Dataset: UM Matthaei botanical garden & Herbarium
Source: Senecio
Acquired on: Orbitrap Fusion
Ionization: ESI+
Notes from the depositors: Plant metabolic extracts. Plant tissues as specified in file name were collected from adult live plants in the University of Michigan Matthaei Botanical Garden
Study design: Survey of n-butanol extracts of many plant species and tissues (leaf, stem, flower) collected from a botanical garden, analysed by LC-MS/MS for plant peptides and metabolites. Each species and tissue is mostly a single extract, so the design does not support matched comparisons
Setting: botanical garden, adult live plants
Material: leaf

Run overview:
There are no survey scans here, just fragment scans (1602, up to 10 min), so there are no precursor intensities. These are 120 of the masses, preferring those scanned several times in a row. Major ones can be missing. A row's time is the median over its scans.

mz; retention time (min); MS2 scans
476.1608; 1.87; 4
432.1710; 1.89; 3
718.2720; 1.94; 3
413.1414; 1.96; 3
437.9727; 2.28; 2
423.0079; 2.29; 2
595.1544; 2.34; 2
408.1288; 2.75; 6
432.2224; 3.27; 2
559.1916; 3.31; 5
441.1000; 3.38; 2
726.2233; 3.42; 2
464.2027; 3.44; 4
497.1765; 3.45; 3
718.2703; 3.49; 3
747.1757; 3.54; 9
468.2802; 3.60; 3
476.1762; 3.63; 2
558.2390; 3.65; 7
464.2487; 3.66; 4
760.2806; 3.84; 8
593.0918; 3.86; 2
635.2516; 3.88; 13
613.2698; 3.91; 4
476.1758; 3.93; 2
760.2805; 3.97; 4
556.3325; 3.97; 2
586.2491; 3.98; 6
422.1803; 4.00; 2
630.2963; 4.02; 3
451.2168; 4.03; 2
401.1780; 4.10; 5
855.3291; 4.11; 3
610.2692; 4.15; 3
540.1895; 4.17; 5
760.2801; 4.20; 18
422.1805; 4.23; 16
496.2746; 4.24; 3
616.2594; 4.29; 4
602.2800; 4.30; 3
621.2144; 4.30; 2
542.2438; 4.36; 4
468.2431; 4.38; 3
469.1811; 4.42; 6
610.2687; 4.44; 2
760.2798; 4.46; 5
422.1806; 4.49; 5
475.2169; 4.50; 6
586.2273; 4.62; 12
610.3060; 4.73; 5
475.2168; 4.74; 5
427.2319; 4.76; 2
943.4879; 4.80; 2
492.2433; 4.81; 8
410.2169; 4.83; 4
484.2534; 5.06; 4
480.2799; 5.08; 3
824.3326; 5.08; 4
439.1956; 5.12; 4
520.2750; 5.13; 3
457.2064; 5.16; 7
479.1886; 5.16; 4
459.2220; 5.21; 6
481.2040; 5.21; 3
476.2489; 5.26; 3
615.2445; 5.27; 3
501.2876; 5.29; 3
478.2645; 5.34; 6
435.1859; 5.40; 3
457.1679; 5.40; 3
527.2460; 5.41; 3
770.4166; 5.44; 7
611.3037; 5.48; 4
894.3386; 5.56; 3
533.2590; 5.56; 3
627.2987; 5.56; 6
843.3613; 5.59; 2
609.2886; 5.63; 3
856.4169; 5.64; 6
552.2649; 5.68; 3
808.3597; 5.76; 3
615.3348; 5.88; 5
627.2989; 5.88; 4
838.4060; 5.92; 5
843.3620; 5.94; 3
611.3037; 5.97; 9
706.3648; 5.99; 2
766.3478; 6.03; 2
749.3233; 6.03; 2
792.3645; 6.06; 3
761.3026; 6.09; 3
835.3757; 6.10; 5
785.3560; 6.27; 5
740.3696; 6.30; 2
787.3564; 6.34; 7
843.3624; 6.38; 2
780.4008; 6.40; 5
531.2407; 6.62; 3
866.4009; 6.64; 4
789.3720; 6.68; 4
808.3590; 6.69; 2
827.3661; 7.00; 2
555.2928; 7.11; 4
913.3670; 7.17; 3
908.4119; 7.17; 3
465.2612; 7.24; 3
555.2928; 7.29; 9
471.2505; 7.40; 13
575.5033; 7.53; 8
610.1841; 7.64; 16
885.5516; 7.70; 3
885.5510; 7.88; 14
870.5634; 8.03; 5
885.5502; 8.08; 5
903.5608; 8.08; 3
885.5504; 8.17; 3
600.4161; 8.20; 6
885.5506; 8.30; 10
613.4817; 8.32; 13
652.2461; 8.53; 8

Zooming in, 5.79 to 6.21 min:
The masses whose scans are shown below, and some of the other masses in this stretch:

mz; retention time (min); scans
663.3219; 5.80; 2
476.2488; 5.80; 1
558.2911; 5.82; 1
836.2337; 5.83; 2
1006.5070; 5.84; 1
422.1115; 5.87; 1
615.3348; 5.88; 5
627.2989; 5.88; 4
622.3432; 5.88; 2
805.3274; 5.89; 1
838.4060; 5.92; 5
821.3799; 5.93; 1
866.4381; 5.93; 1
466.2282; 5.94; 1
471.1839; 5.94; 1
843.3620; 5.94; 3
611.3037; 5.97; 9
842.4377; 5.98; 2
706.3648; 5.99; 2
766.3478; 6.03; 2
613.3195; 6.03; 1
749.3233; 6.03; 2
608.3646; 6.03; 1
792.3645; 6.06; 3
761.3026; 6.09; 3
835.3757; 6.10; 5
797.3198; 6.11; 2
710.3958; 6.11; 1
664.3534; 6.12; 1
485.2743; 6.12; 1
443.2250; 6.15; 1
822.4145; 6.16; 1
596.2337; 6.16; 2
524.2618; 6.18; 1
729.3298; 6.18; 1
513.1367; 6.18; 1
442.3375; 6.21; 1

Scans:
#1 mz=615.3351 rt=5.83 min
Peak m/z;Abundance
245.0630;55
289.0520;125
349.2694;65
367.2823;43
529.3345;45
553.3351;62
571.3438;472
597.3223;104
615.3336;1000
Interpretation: Likely formula C29H52O12 ([M+Na]+, ion C29H52NaO12+).
Peak formulas, by exact mass: m/z 245.0630 C8H14NaO7+; m/z 289.0520 C9H14NaO9+; m/z 367.2823 C20H40NaO4+; m/z 529.3345 C26H50NaO9+; m/z 553.3351 C28H50NaO9+; m/z 571.3438 C28H52NaO10+; m/z 597.3223 C29H50NaO11+; m/z 615.3336 C29H52NaO12+ precursor

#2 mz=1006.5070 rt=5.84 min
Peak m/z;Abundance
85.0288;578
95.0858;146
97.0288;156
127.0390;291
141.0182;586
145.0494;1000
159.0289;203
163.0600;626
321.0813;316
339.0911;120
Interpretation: Fragments with one fitting formula: 97.0288 C5H5O2+, 95.0858 C7H11+, 85.0288 C4H5O2+.

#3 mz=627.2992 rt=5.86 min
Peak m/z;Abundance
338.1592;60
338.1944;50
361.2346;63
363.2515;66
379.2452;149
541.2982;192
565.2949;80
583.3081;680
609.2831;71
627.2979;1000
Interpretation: Likely formula C29H48O13 ([M+Na]+, ion C29H48NaO13+).
Peak formulas, by exact mass: m/z 361.2346 C20H34NaO4+; m/z 379.2452 C20H36NaO5+; m/z 541.2982 C26H46NaO10+; m/z 583.3081 C28H48NaO11+; m/z 627.2979 C29H48NaO13+ precursor

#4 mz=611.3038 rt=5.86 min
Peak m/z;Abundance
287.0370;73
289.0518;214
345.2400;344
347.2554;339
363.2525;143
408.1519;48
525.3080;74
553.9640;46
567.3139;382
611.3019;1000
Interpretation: Likely formula C29H48O12 ([M+Na]+, ion C29H48NaO12+). Class: Prenol lipids.
Peak formulas, by exact mass: m/z 287.0370 C9H12NaO9+; m/z 289.0518 C9H14NaO9+; m/z 345.2400 C20H34NaO3+; m/z 347.2554 C20H36NaO3+; m/z 525.3080 C28H45O9+; m/z 567.3139 C28H48NaO10+; m/z 611.3019 C29H48NaO12+ precursor

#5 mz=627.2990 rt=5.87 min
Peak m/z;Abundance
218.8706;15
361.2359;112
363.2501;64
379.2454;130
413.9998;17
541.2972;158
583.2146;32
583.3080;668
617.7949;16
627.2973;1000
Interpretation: Likely formula C29H48O13 ([M+Na]+, ion C29H48NaO13+).
Peak formulas, by exact mass: m/z 363.2501 C20H36NaO4+; m/z 379.2454 C20H36NaO5+; m/z 541.2972 C26H46NaO10+; m/z 583.3080 C28H48NaO11+; m/z 627.2973 C29H48NaO13+ precursor

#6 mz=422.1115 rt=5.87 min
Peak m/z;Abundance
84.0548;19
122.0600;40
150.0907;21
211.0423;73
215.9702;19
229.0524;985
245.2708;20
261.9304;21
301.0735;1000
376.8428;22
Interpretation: Candidate ion formulas, none certain: C18H21N3O7P+ 0.56; C16H24NO10S+ 0.29; C20H25ClN3OS2+ 0.09. If right, neutral C18H20N3O7P, [M+H]+.

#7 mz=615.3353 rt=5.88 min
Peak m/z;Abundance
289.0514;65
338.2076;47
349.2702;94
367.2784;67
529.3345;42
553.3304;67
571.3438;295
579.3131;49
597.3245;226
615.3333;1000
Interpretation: Likely formula C29H52O12 ([M+Na]+, ion C29H52NaO12+).
Peak formulas, by exact mass: m/z 349.2702 C20H38NaO3+; m/z 529.3345 C26H50NaO9+; m/z 571.3438 C28H52NaO10+; m/z 597.3245 C29H50NaO11+; m/z 615.3333 C29H52NaO12+ precursor

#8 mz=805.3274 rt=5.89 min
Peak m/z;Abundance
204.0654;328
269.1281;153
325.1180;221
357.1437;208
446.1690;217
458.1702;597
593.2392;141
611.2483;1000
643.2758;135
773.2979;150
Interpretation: Formula C41H48N4O13, ion [M+H]+. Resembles Ep-PxB-5 (C=CC1=C(C)C(=Cc2[nH]c(C3c4[nH]c(Cc5[nH]c(C=O)c(C)c5CCOC5OC(CO)C(O)C(O)C5O)c(C)c4C(=O)C3C(=O)OC)c(CCC(=O)O)c2C)NC1=O) but not peak for peak; possibly an isomer.
Peak formulas, by exact mass: m/z 204.0654 C11H10NO3+; m/z 269.1281 C16H17N2O2+; m/z 325.1180 C18H17N2O4+; m/z 357.1437 C19H21N2O5+; m/z 446.1690 C22H26N2O8+•; m/z 458.1702 C26H24N3O5+

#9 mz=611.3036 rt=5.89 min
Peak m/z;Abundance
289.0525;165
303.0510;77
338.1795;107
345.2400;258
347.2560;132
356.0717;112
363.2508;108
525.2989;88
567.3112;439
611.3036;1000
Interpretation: Likely formula C29H48O12 ([M+Na]+, ion C29H48NaO12+).
Peak formulas, by exact mass: m/z 289.0525 C9H14NaO9+; m/z 303.0510 C15H11O7+; m/z 345.2400 C20H34NaO3+; m/z 347.2560 C20H36NaO3+; m/z 356.0717 C13H17NaO10+•; m/z 363.2508 C20H36NaO4+; m/z 611.3036 C29H48NaO12+ precursor

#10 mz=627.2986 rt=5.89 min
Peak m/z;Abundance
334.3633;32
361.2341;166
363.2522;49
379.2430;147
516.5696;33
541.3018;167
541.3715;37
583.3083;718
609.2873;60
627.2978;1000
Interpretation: Likely formula C29H48O13 ([M+Na]+, ion C29H48NaO13+).
Peak formulas, by exact mass: m/z 361.2341 C20H34NaO4+; m/z 541.3018 C28H45O10+; m/z 583.3083 C28H48NaO11+; m/z 609.2873 C29H46NaO12+; m/z 627.2978 C29H48NaO13+ precursor

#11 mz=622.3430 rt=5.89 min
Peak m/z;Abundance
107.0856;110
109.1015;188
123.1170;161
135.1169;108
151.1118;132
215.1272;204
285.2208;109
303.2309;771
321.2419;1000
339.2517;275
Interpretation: Elutes with scan 3, and the two masses fit one molecule, C29H48O13, as [M+Na]+ there and [M+NH4]+ here. So this ion is probably C29H52NO13+.
Peak formulas, by exact mass: m/z 107.0856 C8H11+; m/z 109.1015 C8H13+; m/z 123.1170 C9H15+; m/z 135.1169 C10H15+; m/z 151.1118 C10H15O+; m/z 215.1272 C11H19O4+; m/z 285.2208 C20H29O+; m/z 303.2309 C20H31O2+; m/z 321.2419 C20H33O3+; m/z 339.2517 C20H35O4+

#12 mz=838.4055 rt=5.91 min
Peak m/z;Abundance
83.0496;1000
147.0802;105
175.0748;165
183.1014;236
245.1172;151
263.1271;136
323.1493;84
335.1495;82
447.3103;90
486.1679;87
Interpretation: Fragments with one fitting formula: 83.0496 C5H7O+.

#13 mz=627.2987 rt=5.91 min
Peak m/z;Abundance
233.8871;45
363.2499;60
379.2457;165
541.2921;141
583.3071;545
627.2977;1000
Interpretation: Likely formula C29H48O13 ([M+Na]+, ion C29H48NaO13+).
Peak formulas, by exact mass: m/z 363.2499 C20H36NaO4+; m/z 379.2457 C20H36NaO5+; m/z 583.3071 C28H48NaO11+; m/z 627.2977 C29H48NaO13+ precursor

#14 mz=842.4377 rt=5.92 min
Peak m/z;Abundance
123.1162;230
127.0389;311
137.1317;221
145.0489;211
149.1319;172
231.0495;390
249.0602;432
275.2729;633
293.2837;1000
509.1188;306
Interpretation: Fragments with one fitting formula: 149.1319 C11H17+, 123.1162 C9H15+.

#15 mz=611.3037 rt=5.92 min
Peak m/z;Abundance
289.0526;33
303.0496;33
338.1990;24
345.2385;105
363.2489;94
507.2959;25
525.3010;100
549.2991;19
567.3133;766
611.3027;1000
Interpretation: Likely formula C29H48O12 ([M+Na]+, ion C29H48NaO12+).
Peak formulas, by exact mass: m/z 289.0526 C9H14NaO9+; m/z 303.0496 C15H11O7+; m/z 567.3133 C28H48NaO10+; m/z 611.3027 C29H48NaO12+ precursor

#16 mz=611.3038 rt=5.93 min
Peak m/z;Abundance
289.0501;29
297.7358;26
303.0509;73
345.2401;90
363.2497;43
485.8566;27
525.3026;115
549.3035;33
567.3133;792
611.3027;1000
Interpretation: Likely formula C29H48O12 ([M+Na]+, ion C29H48NaO12+).
Peak formulas, by exact mass: m/z 303.0509 C15H11O7+; m/z 345.2401 C20H34NaO3+; m/z 363.2497 C20H36NaO4+; m/z 525.3026 C26H46NaO9+; m/z 549.3035 C28H46NaO9+; m/z 567.3133 C28H48NaO10+; m/z 611.3027 C29H48NaO12+ precursor

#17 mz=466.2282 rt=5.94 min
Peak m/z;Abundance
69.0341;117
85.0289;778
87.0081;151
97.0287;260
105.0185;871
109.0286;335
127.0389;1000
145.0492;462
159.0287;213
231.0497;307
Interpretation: Likely formula C20H32O11 ([M+NH4]+, ion C20H36NO11+).
Peak formulas, by exact mass: m/z 69.0341 C4H5O+; m/z 85.0289 C4H5O2+; m/z 87.0081 C3H3O3+; m/z 97.0287 C5H5O2+; m/z 105.0185 C3H5O4+; m/z 109.0286 C6H5O2+; m/z 127.0389 C6H7O3+; m/z 145.0492 C6H9O4+; m/z 159.0287 C6H7O5+; m/z 231.0497 C9H11O7+

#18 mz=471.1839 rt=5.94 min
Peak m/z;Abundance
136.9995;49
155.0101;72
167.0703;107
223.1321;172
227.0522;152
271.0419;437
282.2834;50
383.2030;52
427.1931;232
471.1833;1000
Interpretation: Comes out with scan 17, and together they fit one molecule, C20H32O11, as [M+NH4]+ there and [M+Na]+ here. So this ion is probably C20H32NaO11+.
Peak formulas, by exact mass: m/z 167.0703 C9H11O3+; m/z 223.1321 C13H19O3+; m/z 227.0522 C8H12NaO6+; m/z 271.0419 C9H12NaO8+; m/z 383.2030 C18H32NaO7+; m/z 427.1931 C19H32NaO9+; m/z 471.1833 C20H32NaO11+ precursor

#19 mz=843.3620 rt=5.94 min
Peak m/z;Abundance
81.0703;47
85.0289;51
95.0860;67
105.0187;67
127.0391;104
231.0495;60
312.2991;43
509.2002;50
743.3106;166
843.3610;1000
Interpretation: Fragments with one fitting formula: 127.0391 C6H7O3+, 105.0187 C3H5O4+, 95.0860 C7H11+, 85.0289 C4H5O2+, 81.0703 C6H9+.

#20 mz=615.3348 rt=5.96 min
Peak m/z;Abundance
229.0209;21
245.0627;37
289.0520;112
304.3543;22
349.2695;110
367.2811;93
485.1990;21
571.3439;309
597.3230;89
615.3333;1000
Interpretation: Likely formula C29H52O12 ([M+Na]+, ion C29H52NaO12+).
Peak formulas, by exact mass: m/z 245.0627 C8H14NaO7+; m/z 289.0520 C9H14NaO9+; m/z 367.2811 C20H40NaO4+; m/z 485.1990 C21H34NaO11+; m/z 571.3439 C28H52NaO10+; m/z 597.3230 C29H50NaO11+; m/z 615.3333 C29H52NaO12+ precursor

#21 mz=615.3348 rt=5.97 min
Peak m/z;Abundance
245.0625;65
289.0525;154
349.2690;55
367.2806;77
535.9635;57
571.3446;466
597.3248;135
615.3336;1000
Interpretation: Likely formula C29H52O12 ([M+Na]+, ion C29H52NaO12+).
Peak formulas, by exact mass: m/z 245.0625 C8H14NaO7+; m/z 289.0525 C9H14NaO9+; m/z 367.2806 C20H40NaO4+; m/z 571.3446 C28H52NaO10+; m/z 597.3248 C29H50NaO11+; m/z 615.3336 C29H52NaO12+ precursor

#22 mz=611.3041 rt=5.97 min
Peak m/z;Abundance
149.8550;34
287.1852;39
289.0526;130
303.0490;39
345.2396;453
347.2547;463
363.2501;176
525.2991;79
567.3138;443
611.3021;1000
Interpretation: Likely formula C29H48O12 ([M+Na]+, ion C29H48NaO12+).
Peak formulas, by exact mass: m/z 287.1852 C15H27O5+; m/z 289.0526 C9H14NaO9+; m/z 345.2396 C20H34NaO3+; m/z 347.2547 C20H36NaO3+; m/z 363.2501 C20H36NaO4+; m/z 567.3138 C28H48NaO10+; m/z 611.3021 C29H48NaO12+ precursor

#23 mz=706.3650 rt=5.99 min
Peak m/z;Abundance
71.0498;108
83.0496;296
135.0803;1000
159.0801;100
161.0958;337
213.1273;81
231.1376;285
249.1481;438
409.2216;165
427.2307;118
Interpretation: A weak lead: MGDG 24:5;O5, C33H52O15, [M+NH4]+. This scan alone may not settle the call.
Peak formulas, by exact mass: m/z 71.0498 C4H7O+; m/z 83.0496 C5H7O+; m/z 135.0803 C9H11O+; m/z 159.0801 C11H11O+; m/z 161.0958 C11H13O+; m/z 213.1273 C15H17O+; m/z 231.1376 C15H19O2+; m/z 249.1481 C15H21O3+; m/z 409.2216 C22H33O7+

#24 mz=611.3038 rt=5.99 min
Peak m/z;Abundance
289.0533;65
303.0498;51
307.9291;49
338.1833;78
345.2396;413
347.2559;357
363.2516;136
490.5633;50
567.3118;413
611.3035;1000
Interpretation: Likely formula C29H48O12 ([M+Na]+, ion C29H48NaO12+).
Peak formulas, by exact mass: m/z 289.0533 C9H14NaO9+; m/z 303.0498 C15H11O7+; m/z 345.2396 C20H34NaO3+; m/z 347.2559 C20H36NaO3+; m/z 567.3118 C28H48NaO10+; m/z 611.3035 C29H48NaO12+ precursor

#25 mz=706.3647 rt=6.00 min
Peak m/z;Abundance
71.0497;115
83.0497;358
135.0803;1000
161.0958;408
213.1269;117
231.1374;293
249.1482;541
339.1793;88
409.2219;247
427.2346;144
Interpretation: A weak lead: MGDG 24:5;O5, C33H52O15, [M+NH4]+. This scan alone may not settle the call.
Peak formulas, by exact mass: m/z 71.0497 C4H7O+; m/z 83.0497 C5H7O+; m/z 135.0803 C9H11O+; m/z 161.0958 C11H13O+; m/z 213.1269 C15H17O+; m/z 231.1374 C15H19O2+; m/z 249.1482 C15H21O3+; m/z 339.1793 C18H27O6+; m/z 409.2219 C22H33O7+; m/z 427.2346 C22H35O8+

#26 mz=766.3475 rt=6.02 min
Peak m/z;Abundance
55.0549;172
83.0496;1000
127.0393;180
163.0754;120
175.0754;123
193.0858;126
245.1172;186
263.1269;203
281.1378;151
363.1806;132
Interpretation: Fragments with one fitting formula: 127.0393 C6H7O3+, 83.0496 C5H7O+, 55.0549 C4H7+.

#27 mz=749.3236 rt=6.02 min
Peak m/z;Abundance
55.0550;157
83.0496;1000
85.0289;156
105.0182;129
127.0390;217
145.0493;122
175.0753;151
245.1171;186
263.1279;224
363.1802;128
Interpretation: Fragments with one fitting formula: 105.0182 C3H5O4+, 85.0289 C4H5O2+, 83.0496 C5H7O+, 55.0550 C4H7+.

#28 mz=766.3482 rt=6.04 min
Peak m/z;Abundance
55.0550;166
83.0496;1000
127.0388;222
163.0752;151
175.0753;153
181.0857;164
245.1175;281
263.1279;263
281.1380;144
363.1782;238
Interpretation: Fragments with one fitting formula: 83.0496 C5H7O+, 55.0550 C4H7+.

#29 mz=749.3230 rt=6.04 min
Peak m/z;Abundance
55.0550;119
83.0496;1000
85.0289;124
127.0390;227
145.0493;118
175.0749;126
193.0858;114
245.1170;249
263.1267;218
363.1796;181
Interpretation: Candidate ion formulas, none certain: C34H53O18+ 0.90. If right, neutral C34H52O18, [M+H]+. Under C34H53O18+: peaks explained: 363.1796 C20H27O6+, 263.1267 C15H19O4+, 245.1170 C15H17O3+, 193.0858 C11H13O3+, 175.0749 C11H11O2+, 145.0493 C6H9O4+, 127.0390 C6H7O3+, 85.0289 C4H5O2+, 83.0496 C5H7O+, 55.0550 C4H7+.

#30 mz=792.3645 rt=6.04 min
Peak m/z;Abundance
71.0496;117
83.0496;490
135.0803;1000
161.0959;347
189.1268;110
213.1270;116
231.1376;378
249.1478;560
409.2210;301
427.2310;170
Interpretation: Tentative composition C36H58NO18+.
Peak formulas, by exact mass: m/z 71.0496 C4H7O+; m/z 83.0496 C5H7O+; m/z 135.0803 C9H11O+; m/z 161.0959 C11H13O+; m/z 189.1268 C13H17O+; m/z 213.1270 C15H17O+; m/z 231.1376 C15H19O2+; m/z 249.1478 C15H21O3+; m/z 409.2210 C22H33O7+; m/z 427.2310 C22H35O8+

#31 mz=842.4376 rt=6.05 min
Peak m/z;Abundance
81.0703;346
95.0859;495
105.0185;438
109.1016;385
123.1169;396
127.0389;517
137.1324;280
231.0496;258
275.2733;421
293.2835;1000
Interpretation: Fragments with one fitting formula: 137.1324 C10H17+, 123.1169 C9H15+, 109.1016 C8H13+, 105.0185 C3H5O4+, 95.0859 C7H11+, 81.0703 C6H9+.

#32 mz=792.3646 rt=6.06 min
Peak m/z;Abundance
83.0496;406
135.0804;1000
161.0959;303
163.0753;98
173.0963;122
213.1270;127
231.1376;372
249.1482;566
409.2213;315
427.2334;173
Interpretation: Tentative composition C36H58NO18+.
Peak formulas, by exact mass: m/z 83.0496 C5H7O+; m/z 135.0804 C9H11O+; m/z 161.0959 C11H13O+; m/z 163.0753 C10H11O2+; m/z 173.0963 C12H13O+; m/z 213.1270 C15H17O+; m/z 231.1376 C15H19O2+; m/z 249.1482 C15H21O3+; m/z 409.2213 C22H33O7+; m/z 427.2334 C22H35O8+

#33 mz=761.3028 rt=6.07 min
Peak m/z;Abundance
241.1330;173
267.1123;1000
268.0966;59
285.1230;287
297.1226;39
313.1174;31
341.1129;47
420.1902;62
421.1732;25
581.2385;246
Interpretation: Likely formula C39H44N4O12 ([M+H]+, ion C39H45N4O12+). Class: Tetrapyrroles and derivatives.
Peak formulas, by exact mass: m/z 241.1330 C15H17N2O+; m/z 267.1123 C16H15N2O2+; m/z 268.0966 C16H14NO3+; m/z 285.1230 C16H17N2O3+; m/z 341.1129 C18H17N2O5+

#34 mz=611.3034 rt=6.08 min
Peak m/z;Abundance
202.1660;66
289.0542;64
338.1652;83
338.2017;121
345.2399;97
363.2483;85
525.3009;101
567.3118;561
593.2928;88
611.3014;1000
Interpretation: Likely formula C29H48O12 ([M+Na]+, ion C29H48NaO12+).
Peak formulas, by exact mass: m/z 345.2399 C20H34NaO3+; m/z 567.3118 C28H48NaO10+; m/z 593.2928 C29H46NaO11+; m/z 611.3014 C29H48NaO12+ precursor

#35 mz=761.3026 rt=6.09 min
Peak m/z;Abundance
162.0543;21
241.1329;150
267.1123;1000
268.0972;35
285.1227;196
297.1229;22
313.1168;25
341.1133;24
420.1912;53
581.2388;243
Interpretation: Likely formula C39H44N4O12 ([M+H]+, ion C39H45N4O12+). Class: Tetrapyrroles and derivatives.
Peak formulas, by exact mass: m/z 241.1329 C15H17N2O+; m/z 267.1123 C16H15N2O2+; m/z 285.1227 C16H17N2O3+; m/z 420.1912 C24H26N3O4+

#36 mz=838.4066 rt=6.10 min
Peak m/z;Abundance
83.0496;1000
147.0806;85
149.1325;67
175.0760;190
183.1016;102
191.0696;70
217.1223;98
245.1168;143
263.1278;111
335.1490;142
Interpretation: Fragments with one fitting formula: 149.1325 C11H17+, 83.0496 C5H7O+.

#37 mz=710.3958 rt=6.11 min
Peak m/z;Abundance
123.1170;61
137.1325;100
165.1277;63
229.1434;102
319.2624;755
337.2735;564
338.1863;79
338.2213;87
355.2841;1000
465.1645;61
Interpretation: Tentative composition C33H60NO15+.
Peak formulas, by exact mass: m/z 123.1170 C9H15+; m/z 137.1325 C10H17+; m/z 165.1277 C11H17O+; m/z 229.1434 C12H21O4+; m/z 319.2624 C21H35O2+; m/z 337.2735 C21H37O3+; m/z 355.2841 C21H39O4+

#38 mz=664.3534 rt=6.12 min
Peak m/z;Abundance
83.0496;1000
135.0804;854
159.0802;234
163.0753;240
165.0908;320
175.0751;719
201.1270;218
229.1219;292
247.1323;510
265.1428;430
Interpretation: Tentative composition C31H54NO14+.
Peak formulas, by exact mass: m/z 83.0496 C5H7O+; m/z 135.0804 C9H11O+; m/z 159.0802 C11H11O+; m/z 163.0753 C10H11O2+; m/z 165.0908 C10H13O2+; m/z 175.0751 C11H11O2+; m/z 201.1270 C14H17O+; m/z 229.1219 C15H17O2+; m/z 247.1323 C15H19O3+; m/z 265.1428 C15H21O4+

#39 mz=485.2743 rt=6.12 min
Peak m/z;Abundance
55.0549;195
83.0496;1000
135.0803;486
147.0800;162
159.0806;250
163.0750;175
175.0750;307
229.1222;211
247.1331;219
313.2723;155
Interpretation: Tentative composition C25H41O9+.
Peak formulas, by exact mass: m/z 55.0549 C4H7+; m/z 83.0496 C5H7O+; m/z 135.0803 C9H11O+; m/z 147.0800 C10H11O+; m/z 159.0806 C11H11O+; m/z 163.0750 C10H11O2+; m/z 175.0750 C11H11O2+; m/z 229.1222 C15H17O2+; m/z 247.1331 C15H19O3+

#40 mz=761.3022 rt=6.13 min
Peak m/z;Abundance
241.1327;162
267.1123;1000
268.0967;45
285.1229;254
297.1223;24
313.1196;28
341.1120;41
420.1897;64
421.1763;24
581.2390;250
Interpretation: Likely formula C39H44N4O12 ([M+H]+, ion C39H45N4O12+). Class: Tetrapyrroles and derivatives.
Peak formulas, by exact mass: m/z 241.1327 C15H17N2O+; m/z 267.1123 C16H15N2O2+; m/z 268.0967 C16H14NO3+; m/z 285.1229 C16H17N2O3+; m/z 341.1120 C18H17N2O5+

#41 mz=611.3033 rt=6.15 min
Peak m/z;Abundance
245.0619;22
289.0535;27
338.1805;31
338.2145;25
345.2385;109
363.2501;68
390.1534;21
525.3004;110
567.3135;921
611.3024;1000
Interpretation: Likely formula C29H48O12 ([M+Na]+, ion C29H48NaO12+). This scan alone may not settle the call.
Peak formulas, by exact mass: m/z 363.2501 C20H36NaO4+; m/z 567.3135 C28H48NaO10+; m/z 611.3024 C29H48NaO12+ precursor

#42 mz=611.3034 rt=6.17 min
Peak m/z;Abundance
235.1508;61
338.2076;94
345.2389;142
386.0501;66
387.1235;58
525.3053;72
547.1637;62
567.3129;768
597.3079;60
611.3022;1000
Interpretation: Likely formula C29H48O12 ([M+Na]+, ion C29H48NaO12+). This scan alone may not settle the call.
Peak formulas, by exact mass: m/z 345.2389 C20H34NaO3+; m/z 567.3129 C28H48NaO10+; m/z 611.3022 C29H48NaO12+ precursor

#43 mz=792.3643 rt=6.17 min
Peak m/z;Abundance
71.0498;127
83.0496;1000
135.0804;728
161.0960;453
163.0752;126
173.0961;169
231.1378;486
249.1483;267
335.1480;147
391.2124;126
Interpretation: Tentative composition C36H58NO18+.
Peak formulas, by exact mass: m/z 71.0498 C4H7O+; m/z 83.0496 C5H7O+; m/z 135.0804 C9H11O+; m/z 161.0960 C11H13O+; m/z 163.0752 C10H11O2+; m/z 173.0961 C12H13O+; m/z 231.1378 C15H19O2+; m/z 249.1483 C15H21O3+; m/z 335.1480 C18H23O6+; m/z 391.2124 C22H31O6+

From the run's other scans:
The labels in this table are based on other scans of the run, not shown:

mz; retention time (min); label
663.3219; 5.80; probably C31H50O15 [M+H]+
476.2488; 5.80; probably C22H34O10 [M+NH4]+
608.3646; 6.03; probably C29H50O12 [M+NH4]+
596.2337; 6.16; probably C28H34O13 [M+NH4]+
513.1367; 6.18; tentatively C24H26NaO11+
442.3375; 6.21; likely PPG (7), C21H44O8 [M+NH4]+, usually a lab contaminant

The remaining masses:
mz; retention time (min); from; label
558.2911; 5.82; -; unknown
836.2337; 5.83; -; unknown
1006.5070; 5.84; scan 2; unknown
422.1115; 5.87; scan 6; unknown
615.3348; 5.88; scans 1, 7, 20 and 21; probably C29H52O12 [M+Na]+
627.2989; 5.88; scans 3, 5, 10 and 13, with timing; probably [M+Na]+ of the molecule that gives 622.3432 (C29H48O13)
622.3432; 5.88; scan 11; probably C29H48O13 [M+NH4]+
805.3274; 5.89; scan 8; tentatively Ep-PxB-5 or an isomer, C41H48N4O13 [M+H]+
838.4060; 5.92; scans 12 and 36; unknown
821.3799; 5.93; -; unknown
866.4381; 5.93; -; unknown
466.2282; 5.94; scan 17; probably C20H32O11 [M+NH4]+
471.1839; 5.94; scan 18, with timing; probably [M+Na]+ of the molecule that gives 466.2282 (C20H32O11)
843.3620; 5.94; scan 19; unknown
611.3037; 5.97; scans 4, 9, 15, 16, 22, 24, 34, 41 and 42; probably C29H48O12 [M+Na]+
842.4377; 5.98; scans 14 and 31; unknown
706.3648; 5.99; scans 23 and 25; tentatively MGDG 24:5;O5, C33H52O15 [M+NH4]+
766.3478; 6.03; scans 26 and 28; unknown
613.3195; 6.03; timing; probably [M+Na]+ of the molecule that gives 608.3646 (C29H50O12)
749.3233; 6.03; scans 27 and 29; unknown
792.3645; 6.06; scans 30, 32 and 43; tentatively C36H58NO18+
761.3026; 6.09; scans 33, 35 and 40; probably C39H44N4O12 [M+H]+
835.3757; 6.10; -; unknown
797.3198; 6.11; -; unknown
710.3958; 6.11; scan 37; tentatively C33H60NO15+
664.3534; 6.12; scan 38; tentatively C31H54NO14+
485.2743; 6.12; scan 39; tentatively C25H41O9+
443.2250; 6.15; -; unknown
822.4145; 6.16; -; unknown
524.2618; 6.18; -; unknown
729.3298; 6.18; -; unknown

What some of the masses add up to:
- At 5.88 min, 2 masses probably come from one molecule, C29H48O13: 622.3432 [M+NH4]+ and 627.2989 [M+Na]+.
- At 5.94 min, 2 masses probably come from one molecule, C20H32O11: 466.2282 [M+NH4]+ and 471.1839 [M+Na]+.
- At 6.03 min, 2 masses probably come from one molecule, C29H50O12: 608.3646 [M+NH4]+ and 613.3195 [M+Na]+.